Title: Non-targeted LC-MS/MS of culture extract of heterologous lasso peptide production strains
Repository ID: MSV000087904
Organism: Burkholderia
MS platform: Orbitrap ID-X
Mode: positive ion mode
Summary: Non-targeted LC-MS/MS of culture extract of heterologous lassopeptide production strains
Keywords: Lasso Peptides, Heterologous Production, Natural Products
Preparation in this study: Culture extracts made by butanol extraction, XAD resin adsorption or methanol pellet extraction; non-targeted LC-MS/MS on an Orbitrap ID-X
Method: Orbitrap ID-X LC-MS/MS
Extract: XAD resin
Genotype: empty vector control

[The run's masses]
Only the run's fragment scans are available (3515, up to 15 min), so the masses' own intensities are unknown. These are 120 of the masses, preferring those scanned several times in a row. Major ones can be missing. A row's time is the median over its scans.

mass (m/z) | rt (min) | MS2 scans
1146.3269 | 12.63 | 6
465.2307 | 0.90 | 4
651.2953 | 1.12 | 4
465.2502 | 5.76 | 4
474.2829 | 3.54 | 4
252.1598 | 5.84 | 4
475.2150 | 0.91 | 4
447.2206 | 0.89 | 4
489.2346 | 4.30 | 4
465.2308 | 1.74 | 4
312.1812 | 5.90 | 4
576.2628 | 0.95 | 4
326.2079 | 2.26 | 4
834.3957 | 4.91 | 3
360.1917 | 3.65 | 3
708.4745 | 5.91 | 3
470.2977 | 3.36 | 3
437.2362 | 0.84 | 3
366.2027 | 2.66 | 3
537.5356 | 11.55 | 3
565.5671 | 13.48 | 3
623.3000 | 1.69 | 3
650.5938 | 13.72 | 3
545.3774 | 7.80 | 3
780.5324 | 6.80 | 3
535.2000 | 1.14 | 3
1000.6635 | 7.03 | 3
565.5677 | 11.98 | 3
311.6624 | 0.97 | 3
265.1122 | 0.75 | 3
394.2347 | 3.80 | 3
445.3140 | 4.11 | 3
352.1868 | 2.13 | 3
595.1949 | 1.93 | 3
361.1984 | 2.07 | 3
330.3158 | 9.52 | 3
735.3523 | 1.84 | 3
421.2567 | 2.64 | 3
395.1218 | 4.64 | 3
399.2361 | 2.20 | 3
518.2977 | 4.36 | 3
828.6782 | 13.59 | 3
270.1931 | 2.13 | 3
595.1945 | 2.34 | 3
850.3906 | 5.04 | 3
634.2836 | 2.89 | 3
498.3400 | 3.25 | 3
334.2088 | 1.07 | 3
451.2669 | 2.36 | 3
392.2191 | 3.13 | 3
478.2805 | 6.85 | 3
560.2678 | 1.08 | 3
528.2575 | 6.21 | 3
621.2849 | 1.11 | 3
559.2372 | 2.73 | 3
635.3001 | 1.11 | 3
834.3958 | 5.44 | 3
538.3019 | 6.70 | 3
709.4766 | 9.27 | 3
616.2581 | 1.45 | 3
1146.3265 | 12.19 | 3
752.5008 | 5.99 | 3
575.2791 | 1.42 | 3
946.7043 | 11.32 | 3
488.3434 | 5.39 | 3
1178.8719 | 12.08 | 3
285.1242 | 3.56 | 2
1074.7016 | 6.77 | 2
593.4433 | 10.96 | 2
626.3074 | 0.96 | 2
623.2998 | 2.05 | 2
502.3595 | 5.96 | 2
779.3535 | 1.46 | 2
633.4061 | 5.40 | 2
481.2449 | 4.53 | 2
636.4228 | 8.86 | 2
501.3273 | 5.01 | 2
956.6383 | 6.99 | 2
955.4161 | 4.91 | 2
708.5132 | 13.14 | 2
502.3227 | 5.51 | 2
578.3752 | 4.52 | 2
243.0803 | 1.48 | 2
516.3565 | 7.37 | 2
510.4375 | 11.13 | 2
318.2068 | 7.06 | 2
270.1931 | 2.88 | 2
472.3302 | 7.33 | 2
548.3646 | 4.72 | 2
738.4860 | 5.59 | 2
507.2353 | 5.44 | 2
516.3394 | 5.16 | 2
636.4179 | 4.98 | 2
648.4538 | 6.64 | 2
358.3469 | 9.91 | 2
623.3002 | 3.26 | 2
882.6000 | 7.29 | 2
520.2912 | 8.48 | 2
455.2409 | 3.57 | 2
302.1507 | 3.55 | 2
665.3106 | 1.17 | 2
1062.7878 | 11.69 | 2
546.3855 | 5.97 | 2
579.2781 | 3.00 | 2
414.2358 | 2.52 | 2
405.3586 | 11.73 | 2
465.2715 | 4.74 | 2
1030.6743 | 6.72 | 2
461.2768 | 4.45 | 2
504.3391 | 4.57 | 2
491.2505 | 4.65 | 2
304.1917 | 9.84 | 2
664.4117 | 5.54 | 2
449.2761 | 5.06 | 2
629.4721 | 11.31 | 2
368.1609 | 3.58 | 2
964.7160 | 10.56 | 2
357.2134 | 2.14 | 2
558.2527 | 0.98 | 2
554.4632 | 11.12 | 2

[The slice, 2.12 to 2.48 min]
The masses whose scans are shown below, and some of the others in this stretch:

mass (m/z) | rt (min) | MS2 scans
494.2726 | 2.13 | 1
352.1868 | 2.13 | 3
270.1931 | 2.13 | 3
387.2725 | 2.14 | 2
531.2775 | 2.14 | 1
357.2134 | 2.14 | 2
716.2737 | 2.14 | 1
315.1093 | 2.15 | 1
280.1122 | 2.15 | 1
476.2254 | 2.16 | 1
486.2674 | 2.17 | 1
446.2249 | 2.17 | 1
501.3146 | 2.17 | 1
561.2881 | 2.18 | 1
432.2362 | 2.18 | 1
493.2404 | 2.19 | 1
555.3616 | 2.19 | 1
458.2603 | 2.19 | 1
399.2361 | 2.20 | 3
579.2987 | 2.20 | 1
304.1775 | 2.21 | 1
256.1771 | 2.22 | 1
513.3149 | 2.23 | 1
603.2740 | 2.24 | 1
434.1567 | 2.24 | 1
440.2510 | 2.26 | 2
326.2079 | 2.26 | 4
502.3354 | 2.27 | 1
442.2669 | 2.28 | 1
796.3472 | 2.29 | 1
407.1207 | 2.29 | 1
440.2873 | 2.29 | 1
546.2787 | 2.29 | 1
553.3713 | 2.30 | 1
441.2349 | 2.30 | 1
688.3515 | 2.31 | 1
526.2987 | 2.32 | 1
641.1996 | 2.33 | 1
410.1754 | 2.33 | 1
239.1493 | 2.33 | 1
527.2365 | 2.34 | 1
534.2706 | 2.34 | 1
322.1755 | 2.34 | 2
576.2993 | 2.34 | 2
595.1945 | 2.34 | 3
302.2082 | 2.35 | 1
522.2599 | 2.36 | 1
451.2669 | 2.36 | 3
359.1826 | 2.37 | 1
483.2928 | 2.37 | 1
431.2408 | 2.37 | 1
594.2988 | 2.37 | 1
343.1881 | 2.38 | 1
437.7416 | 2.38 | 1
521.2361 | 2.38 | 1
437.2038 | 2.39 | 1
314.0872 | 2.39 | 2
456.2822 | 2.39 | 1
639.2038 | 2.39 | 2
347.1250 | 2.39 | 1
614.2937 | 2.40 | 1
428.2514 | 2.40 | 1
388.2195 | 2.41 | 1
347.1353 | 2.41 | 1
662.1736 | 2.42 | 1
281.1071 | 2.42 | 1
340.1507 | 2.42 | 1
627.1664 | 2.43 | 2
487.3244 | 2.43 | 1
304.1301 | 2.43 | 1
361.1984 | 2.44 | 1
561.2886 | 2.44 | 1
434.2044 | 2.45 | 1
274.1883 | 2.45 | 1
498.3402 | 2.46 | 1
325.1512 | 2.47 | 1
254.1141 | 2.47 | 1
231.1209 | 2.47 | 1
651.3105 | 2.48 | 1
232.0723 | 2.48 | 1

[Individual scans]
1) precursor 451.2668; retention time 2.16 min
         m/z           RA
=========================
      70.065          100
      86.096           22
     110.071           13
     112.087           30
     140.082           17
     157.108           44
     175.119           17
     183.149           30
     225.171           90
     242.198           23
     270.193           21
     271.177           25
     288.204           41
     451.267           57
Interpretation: C21H35N6O5+; most likely C21H34N6O5 as [M+H]+. No structure assigned.
Peak assignments: 451.267: C21H35N6O5+ precursor; 288.204: C12H26N5O3+; 271.177: C12H23N4O3+; 270.193: C12H24N5O2+; 242.198: C11H24N5O+; 225.171: C11H21N4O+; 183.149: C10H19N2O+; 175.119: C6H15N4O2+; 157.108: C6H13N4O+; 140.082: C6H10N3O+; 112.087: C5H10N3+; 110.071: C5H8N3+; 86.096: C5H12N+; 70.065: C4H8N+
Candidates for C21H34N6O5 [M+H]+, with the chance of each: arginyl-isoleucyl-tyrosine, CCC(C)C(NC(=O)C(N)CCCNC(=N)N)C(=O)NC(Cc1ccc(O)cc1)C(=O)O: 16%; Arg-Leu-Tyr, CC(C)CC(NC(=O)C(N)CCCN=C(N)N)C(=O)NC(Cc1ccc(O)cc1)C(=O)O: 9%; none of these: 75%

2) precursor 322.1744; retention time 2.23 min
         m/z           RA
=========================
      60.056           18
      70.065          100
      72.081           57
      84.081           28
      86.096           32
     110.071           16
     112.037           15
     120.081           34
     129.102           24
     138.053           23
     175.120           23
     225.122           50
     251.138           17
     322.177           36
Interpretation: C14H25N3NaO4+; most likely C14H25N3O4 as [M+Na]+. No structure assigned.
Peak assignments: 322.177: C14H25N3NaO4+ precursor; 251.138: C11H20N2NaO3+ loss of C3H5NO; 225.122: C9H18N2NaO3+ loss of C5H7NO; 138.053: C5H9NNaO2+; 129.102: C6H13N2O+; 120.081: C8H10N+; 112.037: C3H7NNaO2+; 110.071: C5H8N3+; 86.096: C5H12N+; 84.081: C5H10N+; 72.081: C4H10N+; 70.065: C4H8N+
Candidates for C14H25N3O4 [M+Na]+, with the chance of each: Leu-Ala-Pro, CC(C)CC(N)C(=O)NC(C)C(=O)N1CCCC1C(=O)O: 16%; Ile-Ala-Pro, CCC(C)C(N)C(=O)NC(C)C(=O)N1CCCC1C(=O)O: 15%; none of these: 69%

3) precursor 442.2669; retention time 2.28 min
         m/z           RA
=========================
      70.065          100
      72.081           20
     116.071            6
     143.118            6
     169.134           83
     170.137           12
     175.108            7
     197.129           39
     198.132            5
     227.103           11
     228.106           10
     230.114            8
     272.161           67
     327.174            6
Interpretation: [M+H]+ of C20H35N5O6; a weak lead is CCC(C)C(N)C(=O)N1CCCC1C(=O)NCC(=O)NC(C(=O)NCC(=O)O)C(C)C or something close to it. Class: Polypeptides.
Peak assignments: 272.161: C12H22N3O4+; 230.114: C9H16N3O4+; 227.103: C10H15N2O4+; 197.129: C10H17N2O2+; 175.108: C7H15N2O3+; 169.134: C9H17N2O+; 143.118: C7H15N2O+; 116.071: C5H10NO2+; 72.081: C4H10N+; 70.065: C4H8N+

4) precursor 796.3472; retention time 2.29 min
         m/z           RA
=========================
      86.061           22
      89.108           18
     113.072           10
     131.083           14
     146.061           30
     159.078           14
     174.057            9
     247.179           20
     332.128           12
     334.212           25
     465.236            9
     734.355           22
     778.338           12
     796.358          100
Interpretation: Precursor loses H2O to 778.338. By mass alone: 113.072 C5H9N2O+, 89.108 C4H13N2+, 86.061 C4H8NO+. Formula: undetermined. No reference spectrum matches.

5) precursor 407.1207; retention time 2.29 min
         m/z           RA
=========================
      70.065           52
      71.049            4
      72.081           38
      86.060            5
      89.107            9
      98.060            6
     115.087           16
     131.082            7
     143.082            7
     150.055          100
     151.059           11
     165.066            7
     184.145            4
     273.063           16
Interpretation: C17H19N4O8+; most likely C17H18N4O8 as [M+H]+. No structure assigned. A better scan would help confirm this.
Peak assignments: 273.063: C12H9N4O4+; 165.066: C8H9N2O2+; 150.055: C8H8NO2+; 143.082: C6H11N2O2+; 131.082: C5H11N2O2+; 115.087: C5H11N2O+; 98.060: C5H8NO+; 86.060: C4H8NO+; 72.081: C4H10N+; 70.065: C4H8N+

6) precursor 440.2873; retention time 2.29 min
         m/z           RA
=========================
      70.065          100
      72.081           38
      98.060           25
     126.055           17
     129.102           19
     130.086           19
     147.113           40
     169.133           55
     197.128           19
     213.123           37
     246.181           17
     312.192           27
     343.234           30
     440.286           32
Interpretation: The ion is C21H38N5O5+.
Peak assignments: 440.286: C21H38N5O5+ precursor; 343.234: C16H31N4O4+ loss of C5H7NO; 312.192: C15H26N3O4+; 246.181: C11H24N3O3+; 213.123: C10H17N2O3+; 197.128: C10H17N2O2+; 169.133: C9H17N2O+; 147.113: C6H15N2O2+; 130.086: C6H12NO2+; 129.102: C6H13N2O+; 126.055: C6H8NO2+; 98.060: C5H8NO+; 72.081: C4H10N+; 70.065: C4H8N+

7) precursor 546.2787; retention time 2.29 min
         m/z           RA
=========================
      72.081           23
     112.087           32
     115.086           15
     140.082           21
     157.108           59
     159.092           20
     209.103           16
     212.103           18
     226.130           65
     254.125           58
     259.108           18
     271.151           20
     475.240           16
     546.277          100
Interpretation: C24H36N9O6+; most likely C24H35N9O6 as [M+H]+. No structure assigned.
Peak assignments: 546.277: C24H36N9O6+ precursor; 475.240: C21H31N8O5+ loss of C3H5NO; 271.151: C10H19N6O3+; 259.108: C14H15N2O3+; 254.125: C10H16N5O3+; 226.130: C9H16N5O2+; 212.103: C9H14N3O3+; 209.103: C9H13N4O2+; 159.092: C10H11N2+; 157.108: C6H13N4O+; 140.082: C6H10N3O+; 115.086: C5H11N2O+; 112.087: C5H10N3+; 72.081: C4H10N+

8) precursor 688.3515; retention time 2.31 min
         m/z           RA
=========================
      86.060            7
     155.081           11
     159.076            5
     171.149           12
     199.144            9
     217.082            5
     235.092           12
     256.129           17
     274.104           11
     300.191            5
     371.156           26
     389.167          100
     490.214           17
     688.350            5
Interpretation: By mass alone: 159.076 C6H11N2O3+, 86.060 C4H8NO+. Formula: undetermined. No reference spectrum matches.

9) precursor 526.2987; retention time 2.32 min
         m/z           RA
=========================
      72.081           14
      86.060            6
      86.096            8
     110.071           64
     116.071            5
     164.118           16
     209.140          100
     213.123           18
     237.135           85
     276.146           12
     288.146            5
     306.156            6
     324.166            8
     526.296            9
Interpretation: C23H40N7O7+; most likely C23H39N7O7 as [M+H]+. No structure assigned.
Peak assignments: 526.296: C23H40N7O7+ precursor; 324.166: C14H22N5O4+; 288.146: C14H18N5O2+; 276.146: C13H18N5O2+; 237.135: C11H17N4O2+; 213.123: C10H17N2O3+; 209.140: C10H17N4O+; 164.118: C9H14N3+; 116.071: C5H10NO2+; 110.071: C5H8N3+; 86.096: C5H12N+; 86.060: C4H8NO+; 72.081: C4H10N+
Candidates for C23H39N7O7 [M+H]+, with the chance of each: CC(C)CC(NC(=O)C(CO)NC(=O)C(NC(=O)C(N)Cc1cnc[nH]1)C(C)C)C(=O)NC(C)C(=O)O (in silico): 11%; CCC(C)C(NC(=O)C(CO)NC(=O)C(NC(=O)C(N)Cc1cnc[nH]1)C(C)C)C(=O)NC(C)C(=O)O (in silico): 3%; none of these: 86%

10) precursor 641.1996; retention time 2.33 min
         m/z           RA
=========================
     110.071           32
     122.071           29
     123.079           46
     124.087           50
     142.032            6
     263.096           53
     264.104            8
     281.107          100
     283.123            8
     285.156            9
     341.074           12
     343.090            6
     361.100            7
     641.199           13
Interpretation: By mass alone: 124.087 C6H10N3+, 122.071 C6H8N3+, 110.071 C5H8N3+. Formula: undetermined. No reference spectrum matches.

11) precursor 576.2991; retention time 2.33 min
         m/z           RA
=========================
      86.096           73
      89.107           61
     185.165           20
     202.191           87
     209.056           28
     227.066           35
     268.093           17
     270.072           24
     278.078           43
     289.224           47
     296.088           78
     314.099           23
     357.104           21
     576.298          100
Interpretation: By mass alone: 89.107 C4H13N2+, 86.096 C5H12N+. Formula: undetermined. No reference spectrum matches.

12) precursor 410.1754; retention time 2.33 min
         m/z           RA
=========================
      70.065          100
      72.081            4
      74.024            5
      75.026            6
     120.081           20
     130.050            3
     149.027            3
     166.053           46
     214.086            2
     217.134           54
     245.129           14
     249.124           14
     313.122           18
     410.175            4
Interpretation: C19H28N3O5S+; most likely C19H27N3O5S as [M+H]+. No structure assigned.
Peak assignments: 410.175: C19H28N3O5S+ precursor; 313.122: C14H21N2O4S+ loss of C5H7NO; 249.124: C13H17N2O3+; 245.129: C14H17N2O2+; 217.134: C13H17N2O+; 166.053: C5H12NO3S+; 120.081: C8H10N+; 75.026: C3H7S+; 74.024: C2H4NO2+; 72.081: C4H10N+; 70.065: C4H8N+
Candidates for C19H27N3O5S [M+H]+, with the chance of each: CS(=O)CCC(NC(=O)C(Cc1ccccc1)NC(=O)C1CCCN1)C(=O)O (in silico): 14%; CS(=O)CCC(N)C(=O)N1CCCC1C(=O)NC(Cc1ccccc1)C(=O)O (in silico): 3%; none of these: 83%

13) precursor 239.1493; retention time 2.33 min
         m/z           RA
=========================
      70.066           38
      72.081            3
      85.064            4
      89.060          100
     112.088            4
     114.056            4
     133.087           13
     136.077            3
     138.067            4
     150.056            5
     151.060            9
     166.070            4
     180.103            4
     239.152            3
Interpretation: By mass alone: 89.060 C4H9O2+, 70.066 C4H8N+. Formula: undetermined. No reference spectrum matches.

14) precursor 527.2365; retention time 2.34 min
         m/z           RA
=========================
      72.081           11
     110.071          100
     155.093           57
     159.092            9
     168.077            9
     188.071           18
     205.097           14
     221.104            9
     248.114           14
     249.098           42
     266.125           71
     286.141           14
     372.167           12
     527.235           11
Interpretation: C24H31N8O6+; most likely C24H30N8O6 as [M+H]+. No structure assigned.
Peak assignments: 527.235: C24H31N8O6+ precursor; 372.167: C18H22N5O4+; 266.125: C11H16N5O3+; 249.098: C11H13N4O3+; 248.114: C11H14N5O2+; 221.104: C10H13N4O2+; 205.097: C11H13N2O2+; 188.071: C11H10NO2+; 168.077: C7H10N3O2+; 159.092: C10H11N2+; 155.093: C6H11N4O+; 110.071: C5H8N3+; 72.081: C4H10N+
Candidates for C24H30N8O6 [M+H]+, with the chance of each: NC(=O)CCC(NC(=O)C(N)Cc1cnc[nH]1)C(=O)NCC(=O)NC(Cc1c[nH]c2ccccc12)C(=O)O (in silico): 6%; NC(=O)CCC(NC(=O)C(N)Cc1cnc[nH]1)C(=O)NC(Cc1c[nH]c2ccccc12)C(=O)NCC(=O)O (in silico): 5%; none of these: 89%

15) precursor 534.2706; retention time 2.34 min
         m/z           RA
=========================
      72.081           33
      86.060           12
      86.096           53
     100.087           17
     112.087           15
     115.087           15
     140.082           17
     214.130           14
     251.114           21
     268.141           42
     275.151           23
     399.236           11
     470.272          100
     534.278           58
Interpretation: By mass alone: 140.082 C6H10N3O+, 115.087 C5H11N2O+, 112.087 C5H10N3+, 100.087 C4H10N3+, 86.096 C5H12N+, 86.060 C4H8NO+, 72.081 C4H10N+. Formula: undetermined. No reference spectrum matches.

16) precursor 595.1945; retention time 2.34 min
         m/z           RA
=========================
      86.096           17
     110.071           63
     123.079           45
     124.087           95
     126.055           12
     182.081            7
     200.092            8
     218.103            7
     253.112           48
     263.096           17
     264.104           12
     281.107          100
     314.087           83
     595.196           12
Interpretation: By mass alone: 126.055 C6H8NO2+, 124.087 C6H10N3+, 110.071 C5H8N3+, 86.096 C5H12N+. Formula: undetermined. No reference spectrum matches.

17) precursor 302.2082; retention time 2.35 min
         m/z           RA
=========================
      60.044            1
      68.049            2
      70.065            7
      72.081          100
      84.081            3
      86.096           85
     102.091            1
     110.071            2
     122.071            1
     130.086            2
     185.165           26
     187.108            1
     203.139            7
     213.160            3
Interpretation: [M+H]+ of C14H27N3O4; a weak lead is Ile-Val-Ala, CCC(C)C(N)C(=O)NC(C(=O)NC(C)C(=O)O)C(C)C or something close to it. Class: Polypeptides.
Peak assignments: 203.139: C9H19N2O3+ loss of C5H9NO; 185.165: C10H21N2O+; 86.096: C5H12N+; 72.081: C4H10N+; 70.065: C4H8N+
Candidates for C14H27N3O4 [M+H]+, with the chance of each: Ile-Val-Ala, CCC(C)C(N)C(=O)NC(C(=O)NC(C)C(=O)O)C(C)C: 24%; Val-Ile-Ala, CCC(C)C(NC(=O)C(N)C(C)C)C(=O)NC(C)C(=O)O: 4%; Leu-Val-Ala, CC(C)CC(N)C(=O)NC(C(=O)NC(C)C(=O)O)C(C)C: 3%; none of these: 69%

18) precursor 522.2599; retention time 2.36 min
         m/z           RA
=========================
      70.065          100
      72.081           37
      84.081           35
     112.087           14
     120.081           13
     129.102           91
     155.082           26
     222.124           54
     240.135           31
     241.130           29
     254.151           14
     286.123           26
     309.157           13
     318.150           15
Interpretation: By mass alone: 155.082 C7H11N2O2+, 129.102 C6H13N2O+, 120.081 C8H10N+, 112.087 C5H10N3+, 84.081 C5H10N+, 72.081 C4H10N+, 70.065 C4H8N+. Formula: undetermined. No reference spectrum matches.

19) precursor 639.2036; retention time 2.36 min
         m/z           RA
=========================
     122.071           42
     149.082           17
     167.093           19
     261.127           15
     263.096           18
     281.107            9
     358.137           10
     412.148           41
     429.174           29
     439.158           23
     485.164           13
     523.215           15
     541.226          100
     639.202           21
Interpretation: Precursor loses H3PO4 to 541.226. By mass alone: 167.093 C7H11N4O+, 149.082 C7H9N4+, 122.071 C6H8N3+. Formula: undetermined. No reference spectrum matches.

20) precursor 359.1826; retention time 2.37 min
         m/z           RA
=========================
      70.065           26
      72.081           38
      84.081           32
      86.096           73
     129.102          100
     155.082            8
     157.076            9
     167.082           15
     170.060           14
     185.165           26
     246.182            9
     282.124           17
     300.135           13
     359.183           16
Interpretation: By mass alone: 167.082 C8H11N2O2+, 157.076 C10H9N2+, 155.082 C7H11N2O2+, 129.102 C6H13N2O+, 86.096 C5H12N+, 84.081 C5H10N+, 72.081 C4H10N+, 70.065 C4H8N+. Tentative formulas, best first: C16H27N2O7+, score 0.11. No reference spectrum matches.

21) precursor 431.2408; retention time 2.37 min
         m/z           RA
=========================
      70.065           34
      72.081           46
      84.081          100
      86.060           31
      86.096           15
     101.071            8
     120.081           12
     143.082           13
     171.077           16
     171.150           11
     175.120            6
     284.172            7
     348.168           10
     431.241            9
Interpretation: By mass alone: 171.150 C9H19N2O+, 171.077 C7H11N2O3+, 143.082 C6H11N2O2+, 120.081 C8H10N+, 101.071 C4H9N2O+, 86.096 C5H12N+, 86.060 C4H8NO+, 84.081 C5H10N+, 72.081 C4H10N+, 70.065 C4H8N+. Tentative formulas, best first: C21H31N6O4+, score 0.26. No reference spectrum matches.

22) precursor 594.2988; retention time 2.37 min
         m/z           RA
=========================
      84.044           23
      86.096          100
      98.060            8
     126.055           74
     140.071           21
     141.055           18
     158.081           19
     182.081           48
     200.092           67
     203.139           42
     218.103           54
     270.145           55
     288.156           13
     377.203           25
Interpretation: By mass alone: 158.081 C7H12NO3+, 141.055 C7H9O3+, 140.071 C7H10NO2+, 126.055 C6H8NO2+, 98.060 C5H8NO+, 86.096 C5H12N+, 84.044 C4H6NO+. Formula: undetermined. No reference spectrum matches.

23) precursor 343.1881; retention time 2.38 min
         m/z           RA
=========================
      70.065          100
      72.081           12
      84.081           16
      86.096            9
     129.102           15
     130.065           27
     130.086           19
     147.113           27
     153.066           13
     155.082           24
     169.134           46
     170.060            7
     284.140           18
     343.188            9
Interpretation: C17H23N6O2+; most likely C17H22N6O2 as [M+H]+. No structure assigned.
Peak assignments: 343.188: C17H23N6O2+ precursor; 284.140: C16H18N3O2+ loss of CH5N3; 170.060: C11H8NO+; 169.134: C9H17N2O+; 155.082: C7H11N2O2+; 153.066: C7H9N2O2+; 147.113: C6H15N2O2+; 130.086: C6H12NO2+; 130.065: C9H8N+; 129.102: C6H13N2O+; 86.096: C5H12N+; 84.081: C5H10N+; 72.081: C4H10N+; 70.065: C4H8N+

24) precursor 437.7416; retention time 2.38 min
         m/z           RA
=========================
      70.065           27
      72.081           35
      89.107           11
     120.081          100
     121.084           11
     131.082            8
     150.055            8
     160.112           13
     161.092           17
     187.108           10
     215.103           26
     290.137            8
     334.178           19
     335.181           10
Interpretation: By mass alone: 161.092 C6H13N2O3+, 160.112 C11H14N+, 131.082 C5H11N2O2+, 120.081 C8H10N+, 89.107 C4H13N2+, 72.081 C4H10N+, 70.065 C4H8N+. Formula: undetermined. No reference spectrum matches.

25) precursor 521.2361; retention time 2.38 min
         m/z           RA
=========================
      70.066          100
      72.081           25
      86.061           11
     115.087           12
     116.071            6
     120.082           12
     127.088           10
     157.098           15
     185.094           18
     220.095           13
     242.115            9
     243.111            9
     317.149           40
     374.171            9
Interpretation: By mass alone: 86.061 C4H8NO+, 72.081 C4H10N+, 70.066 C4H8N+. Formula: undetermined. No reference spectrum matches.

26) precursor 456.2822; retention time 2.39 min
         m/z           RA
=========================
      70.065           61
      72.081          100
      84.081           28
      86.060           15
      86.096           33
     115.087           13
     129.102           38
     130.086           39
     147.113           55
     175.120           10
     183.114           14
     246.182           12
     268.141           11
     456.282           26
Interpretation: C21H38N5O6+; most likely C21H37N5O6 as [M+H]+. No structure assigned.
Peak assignments: 456.282: C21H38N5O6+ precursor; 268.141: C11H18N5O3+; 246.182: C11H24N3O3+; 183.114: C9H15N2O2+; 175.120: C6H15N4O2+; 147.113: C6H15N2O2+; 130.086: C6H12NO2+; 129.102: C6H13N2O+; 115.087: C5H11N2O+; 86.096: C5H12N+; 86.060: C4H8NO+; 84.081: C5H10N+; 72.081: C4H10N+; 70.065: C4H8N+

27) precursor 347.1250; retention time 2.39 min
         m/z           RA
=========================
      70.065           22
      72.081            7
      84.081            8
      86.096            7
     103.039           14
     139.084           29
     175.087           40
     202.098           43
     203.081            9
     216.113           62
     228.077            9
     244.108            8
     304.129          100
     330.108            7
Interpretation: By mass alone: 103.039 C4H7O3+, 86.096 C5H12N+, 84.081 C5H10N+, 72.081 C4H10N+, 70.065 C4H8N+. Formula: undetermined. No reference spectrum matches.

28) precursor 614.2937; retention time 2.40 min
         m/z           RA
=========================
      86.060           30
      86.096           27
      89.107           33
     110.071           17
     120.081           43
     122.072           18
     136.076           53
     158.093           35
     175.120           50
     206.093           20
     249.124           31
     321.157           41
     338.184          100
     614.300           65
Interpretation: By mass alone: 136.076 C8H10NO+, 122.072 C6H8N3+, 120.081 C8H10N+, 110.071 C5H8N3+, 89.107 C4H13N2+, 86.096 C5H12N+, 86.060 C4H8NO+. Formula: undetermined. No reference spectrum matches.

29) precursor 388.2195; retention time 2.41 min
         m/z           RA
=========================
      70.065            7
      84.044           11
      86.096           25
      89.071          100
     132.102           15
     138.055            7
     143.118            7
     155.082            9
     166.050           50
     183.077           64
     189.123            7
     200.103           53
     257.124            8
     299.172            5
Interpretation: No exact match. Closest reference: Valine, L-alanyl-L-glutaminylglycyl-, CC(N)C(=O)NC(CCC(N)=O)C(=O)NCC(=O)NC(C(=O)O)C(C)C ([M+H]+ 374.2034), shifted by +14.0157 (+CH2). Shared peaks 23, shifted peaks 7. Formula C16H29N5O6, [M+H]+. The formula is firmer than the structure.
Peak assignments: 299.172: C13H23N4O4+ loss of C3H7NO2; 257.124: C10H17N4O4+; 200.103: C8H14N3O3+; 189.123: C8H17N2O3+; 183.077: C8H11N2O3+; 166.050: C8H8NO3+; 155.082: C7H11N2O2+; 143.118: C7H15N2O+; 138.055: C7H8NO2+; 132.102: C6H14NO2+; 89.071: C3H9N2O+; 86.096: C5H12N+; 84.044: C4H6NO+; 70.065: C4H8N+

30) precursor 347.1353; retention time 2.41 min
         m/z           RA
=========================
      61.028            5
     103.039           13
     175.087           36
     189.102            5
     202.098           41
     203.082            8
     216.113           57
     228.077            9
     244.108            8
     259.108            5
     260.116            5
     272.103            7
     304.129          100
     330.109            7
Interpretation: The ion is C16H19N4O5+.
Peak assignments: 330.109: C16H16N3O5+ loss of NH3; 304.129: C15H18N3O4+ loss of HNCO; 272.103: C14H14N3O3+ loss of C2H5NO2; 259.108: C14H15N2O3+ loss of C2H4N2O2; 244.108: C13H14N3O2+; 228.077: C12H10N3O2+; 216.113: C12H14N3O+; 203.082: C11H11N2O2+; 202.098: C11H12N3O+; 189.102: C11H13N2O+; 175.087: C10H11N2O+; 103.039: C4H7O3+; 61.028: C2H5O2+

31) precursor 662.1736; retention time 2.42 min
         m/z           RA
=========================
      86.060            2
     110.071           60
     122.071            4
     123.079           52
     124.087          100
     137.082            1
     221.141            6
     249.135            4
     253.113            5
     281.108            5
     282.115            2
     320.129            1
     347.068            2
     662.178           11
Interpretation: By mass alone: 124.087 C6H10N3+, 110.071 C5H8N3+. Formula: undetermined. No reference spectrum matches.

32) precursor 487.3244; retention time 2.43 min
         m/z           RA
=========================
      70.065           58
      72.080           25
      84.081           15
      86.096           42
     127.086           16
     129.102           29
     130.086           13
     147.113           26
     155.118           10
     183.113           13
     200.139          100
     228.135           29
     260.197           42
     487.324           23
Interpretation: C22H43N6O6+; most likely C22H42N6O6 as [M+H]+. No structure assigned.
Peak assignments: 487.324: C22H43N6O6+ precursor; 260.197: C12H26N3O3+; 228.135: C10H18N3O3+; 200.139: C9H18N3O2+; 183.113: C9H15N2O2+; 155.118: C8H15N2O+; 147.113: C6H15N2O2+; 130.086: C6H12NO2+; 129.102: C6H13N2O+; 127.086: C6H11N2O+; 86.096: C5H12N+; 84.081: C5H10N+; 72.080: C4H10N+; 70.065: C4H8N+

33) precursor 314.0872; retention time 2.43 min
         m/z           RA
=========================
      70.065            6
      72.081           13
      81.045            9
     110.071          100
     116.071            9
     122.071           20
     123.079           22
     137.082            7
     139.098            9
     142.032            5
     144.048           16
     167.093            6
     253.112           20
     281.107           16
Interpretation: By mass alone: 167.093 C7H11N4O+, 139.098 C6H11N4+, 137.082 C6H9N4+, 122.071 C6H8N3+, 116.071 C5H10NO2+, 110.071 C5H8N3+, 81.045 C4H5N2+, 72.081 C4H10N+, 70.065 C4H8N+. Formula: undetermined. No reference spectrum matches.

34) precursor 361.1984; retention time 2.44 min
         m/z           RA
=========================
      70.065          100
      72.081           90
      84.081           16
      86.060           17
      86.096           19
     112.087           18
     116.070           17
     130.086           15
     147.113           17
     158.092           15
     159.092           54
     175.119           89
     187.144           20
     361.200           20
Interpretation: [M+H]+ of C17H24N6O3; a weak lead is tryptophylarginine, NC(N)=NCCCC(NC(=O)C(N)Cc1c[nH]c2ccccc12)C(=O)O or something close to it. Class: Carboxylic acids and derivatives.
Peak assignments: 361.200: C17H25N6O3+ precursor; 187.144: C9H19N2O2+; 175.119: C6H15N4O2+; 159.092: C10H11N2+; 158.092: C6H12N3O2+; 147.113: C6H15N2O2+; 130.086: C6H12NO2+; 116.070: C5H10NO2+; 112.087: C5H10N3+; 86.096: C5H12N+; 86.060: C4H8NO+; 84.081: C5H10N+; 72.081: C4H10N+; 70.065: C4H8N+

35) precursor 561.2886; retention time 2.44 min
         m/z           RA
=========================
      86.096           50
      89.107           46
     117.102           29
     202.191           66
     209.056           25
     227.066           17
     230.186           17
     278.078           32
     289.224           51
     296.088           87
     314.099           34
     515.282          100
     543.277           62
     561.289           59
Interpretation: C23H41N6O10+; most likely C23H40N6O10 as [M+H]+. No structure assigned.
Peak assignments: 561.289: C23H41N6O10+ precursor; 543.277: C23H39N6O9+ loss of H2O; 515.282: C22H39N6O8+ loss of CH2O2; 314.099: C12H16N3O7+; 296.088: C12H14N3O6+; 289.224: C13H29N4O3+; 278.078: C12H12N3O5+; 230.186: C11H24N3O2+; 227.066: C9H11N2O5+; 209.056: C9H9N2O4+; 202.191: C10H24N3O+; 117.102: C5H13N2O+; 89.107: C4H13N2+; 86.096: C5H12N+

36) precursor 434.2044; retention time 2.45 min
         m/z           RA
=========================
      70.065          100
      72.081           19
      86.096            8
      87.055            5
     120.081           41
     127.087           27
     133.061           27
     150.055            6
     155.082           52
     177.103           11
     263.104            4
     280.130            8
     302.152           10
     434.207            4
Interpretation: C20H28N5O6+; most likely C20H27N5O6 as [M+H]+. No structure assigned.
Peak assignments: 434.207: C20H28N5O6+ precursor; 177.103: C10H13N2O+; 155.082: C7H11N2O2+; 150.055: C8H8NO2+; 133.061: C4H9N2O3+; 127.087: C6H11N2O+; 120.081: C8H10N+; 87.055: C3H7N2O+; 86.096: C5H12N+; 72.081: C4H10N+; 70.065: C4H8N+
Candidates for C20H27N5O6 [M+H]+, with the chance of each: NC(=O)CC(NC(=O)C(Cc1ccccc1)NC(=O)CNC(=O)C1CCCN1)C(=O)O (in silico): 16%; none of these: 84%

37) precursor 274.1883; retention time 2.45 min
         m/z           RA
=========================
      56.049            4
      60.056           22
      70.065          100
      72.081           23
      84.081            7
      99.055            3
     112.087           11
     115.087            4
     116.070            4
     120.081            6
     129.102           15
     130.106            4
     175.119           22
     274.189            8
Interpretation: C11H24N5O3+; most likely C11H23N5O3 as [M+H]+. No structure assigned.
Peak assignments: 274.189: C11H24N5O3+ precursor; 175.119: C6H15N4O2+ loss of C5H9NO; 129.102: C6H13N2O+; 120.081: C8H10N+; 116.070: C5H10NO2+; 112.087: C5H10N3+; 84.081: C5H10N+; 72.081: C4H10N+; 70.065: C4H8N+
Candidates for C11H23N5O3 [M+H]+, with the chance of each: Arg-Val, CC(C)C(NC(=O)C(N)CCCNC(=N)N)C(=O)O: 10%; none of these: 90%

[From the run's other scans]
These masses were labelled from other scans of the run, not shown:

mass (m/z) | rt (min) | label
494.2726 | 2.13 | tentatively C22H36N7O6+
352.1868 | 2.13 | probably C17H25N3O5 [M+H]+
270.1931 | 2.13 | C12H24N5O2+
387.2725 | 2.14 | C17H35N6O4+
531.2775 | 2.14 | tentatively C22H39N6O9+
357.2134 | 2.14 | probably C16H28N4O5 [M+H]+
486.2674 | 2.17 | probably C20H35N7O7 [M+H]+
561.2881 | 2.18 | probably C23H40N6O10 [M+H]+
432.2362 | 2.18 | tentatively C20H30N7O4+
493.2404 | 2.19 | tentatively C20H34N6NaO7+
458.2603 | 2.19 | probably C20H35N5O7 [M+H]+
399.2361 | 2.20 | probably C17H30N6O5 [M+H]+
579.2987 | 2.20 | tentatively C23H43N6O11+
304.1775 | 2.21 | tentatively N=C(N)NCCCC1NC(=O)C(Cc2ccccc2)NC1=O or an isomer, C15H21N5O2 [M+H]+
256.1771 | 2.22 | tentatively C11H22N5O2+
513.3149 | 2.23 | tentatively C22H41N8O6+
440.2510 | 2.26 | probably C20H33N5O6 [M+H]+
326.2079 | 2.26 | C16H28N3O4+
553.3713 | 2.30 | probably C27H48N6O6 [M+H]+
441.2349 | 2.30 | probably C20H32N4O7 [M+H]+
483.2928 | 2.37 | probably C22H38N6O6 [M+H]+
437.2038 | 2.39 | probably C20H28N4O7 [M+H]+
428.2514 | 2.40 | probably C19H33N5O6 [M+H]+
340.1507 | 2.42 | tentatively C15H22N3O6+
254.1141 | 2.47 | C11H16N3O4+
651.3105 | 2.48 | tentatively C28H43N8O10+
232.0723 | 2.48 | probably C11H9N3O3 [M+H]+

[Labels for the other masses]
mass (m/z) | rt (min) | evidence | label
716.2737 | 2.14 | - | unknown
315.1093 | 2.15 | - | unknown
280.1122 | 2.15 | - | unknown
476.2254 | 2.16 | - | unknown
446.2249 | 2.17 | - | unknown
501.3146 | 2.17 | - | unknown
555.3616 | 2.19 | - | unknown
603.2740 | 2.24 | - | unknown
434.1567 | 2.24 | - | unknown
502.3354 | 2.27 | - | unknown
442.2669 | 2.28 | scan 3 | tentatively CCC(C)C(N)C(=O)N1CCCC1C(=O)NCC(=O)NC(C(=O)NCC(=O)O)C(C)C or an isomer, C20H35N5O6 [M+H]+
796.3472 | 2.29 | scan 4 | unknown
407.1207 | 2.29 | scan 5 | probably C17H18N4O8 [M+H]+
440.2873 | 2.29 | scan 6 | C21H38N5O5+
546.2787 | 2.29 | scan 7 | probably C24H35N9O6 [M+H]+
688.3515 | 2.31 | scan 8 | unknown
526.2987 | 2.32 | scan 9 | probably C23H39N7O7 [M+H]+
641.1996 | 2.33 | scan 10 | unknown
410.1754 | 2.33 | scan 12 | probably C19H27N3O5S [M+H]+
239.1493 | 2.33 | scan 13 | unknown
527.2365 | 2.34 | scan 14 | probably C24H30N8O6 [M+H]+
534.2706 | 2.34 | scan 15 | unknown
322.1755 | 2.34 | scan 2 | probably C14H25N3O4 [M+Na]+
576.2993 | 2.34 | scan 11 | unknown
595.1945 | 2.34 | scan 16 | unknown
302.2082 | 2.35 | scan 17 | tentatively Ile-Val-Ala or an isomer, C14H27N3O4 [M+H]+
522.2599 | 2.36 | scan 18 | unknown
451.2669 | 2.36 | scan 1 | probably C21H34N6O5 [M+H]+
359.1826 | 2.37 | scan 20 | unknown
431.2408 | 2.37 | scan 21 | unknown
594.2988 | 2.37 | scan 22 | unknown
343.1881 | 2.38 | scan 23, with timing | probably [M+H-H2O]+ of the molecule that gives 361.1984 (tentatively tryptophylarginine or an isomer)
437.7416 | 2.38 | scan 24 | unknown
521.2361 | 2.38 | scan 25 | unknown
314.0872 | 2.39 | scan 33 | unknown
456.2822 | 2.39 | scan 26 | probably C21H37N5O6 [M+H]+
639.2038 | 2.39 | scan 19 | unknown
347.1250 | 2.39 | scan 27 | unknown
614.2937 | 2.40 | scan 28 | unknown
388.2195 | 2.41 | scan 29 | probably C16H29N5O6 [M+H]+
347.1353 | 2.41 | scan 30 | C16H19N4O5+
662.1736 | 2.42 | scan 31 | unknown
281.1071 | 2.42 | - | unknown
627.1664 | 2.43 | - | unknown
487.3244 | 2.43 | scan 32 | probably C22H42N6O6 [M+H]+
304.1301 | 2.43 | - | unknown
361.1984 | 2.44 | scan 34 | tentatively tryptophylarginine or an isomer, C17H24N6O3 [M+H]+
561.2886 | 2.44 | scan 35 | probably C23H40N6O10 [M+H]+
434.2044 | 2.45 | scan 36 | probably C20H27N5O6 [M+H]+
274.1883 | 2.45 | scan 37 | probably C11H23N5O3 [M+H]+
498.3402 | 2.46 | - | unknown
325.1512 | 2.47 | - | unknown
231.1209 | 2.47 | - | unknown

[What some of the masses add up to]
- At 2.44 min, 2 masses probably come from one molecule, tentatively tryptophylarginine or an isomer (C17H24N6O3): 361.1984 [M+H]+ and 343.1881 [M+H-H2O]+.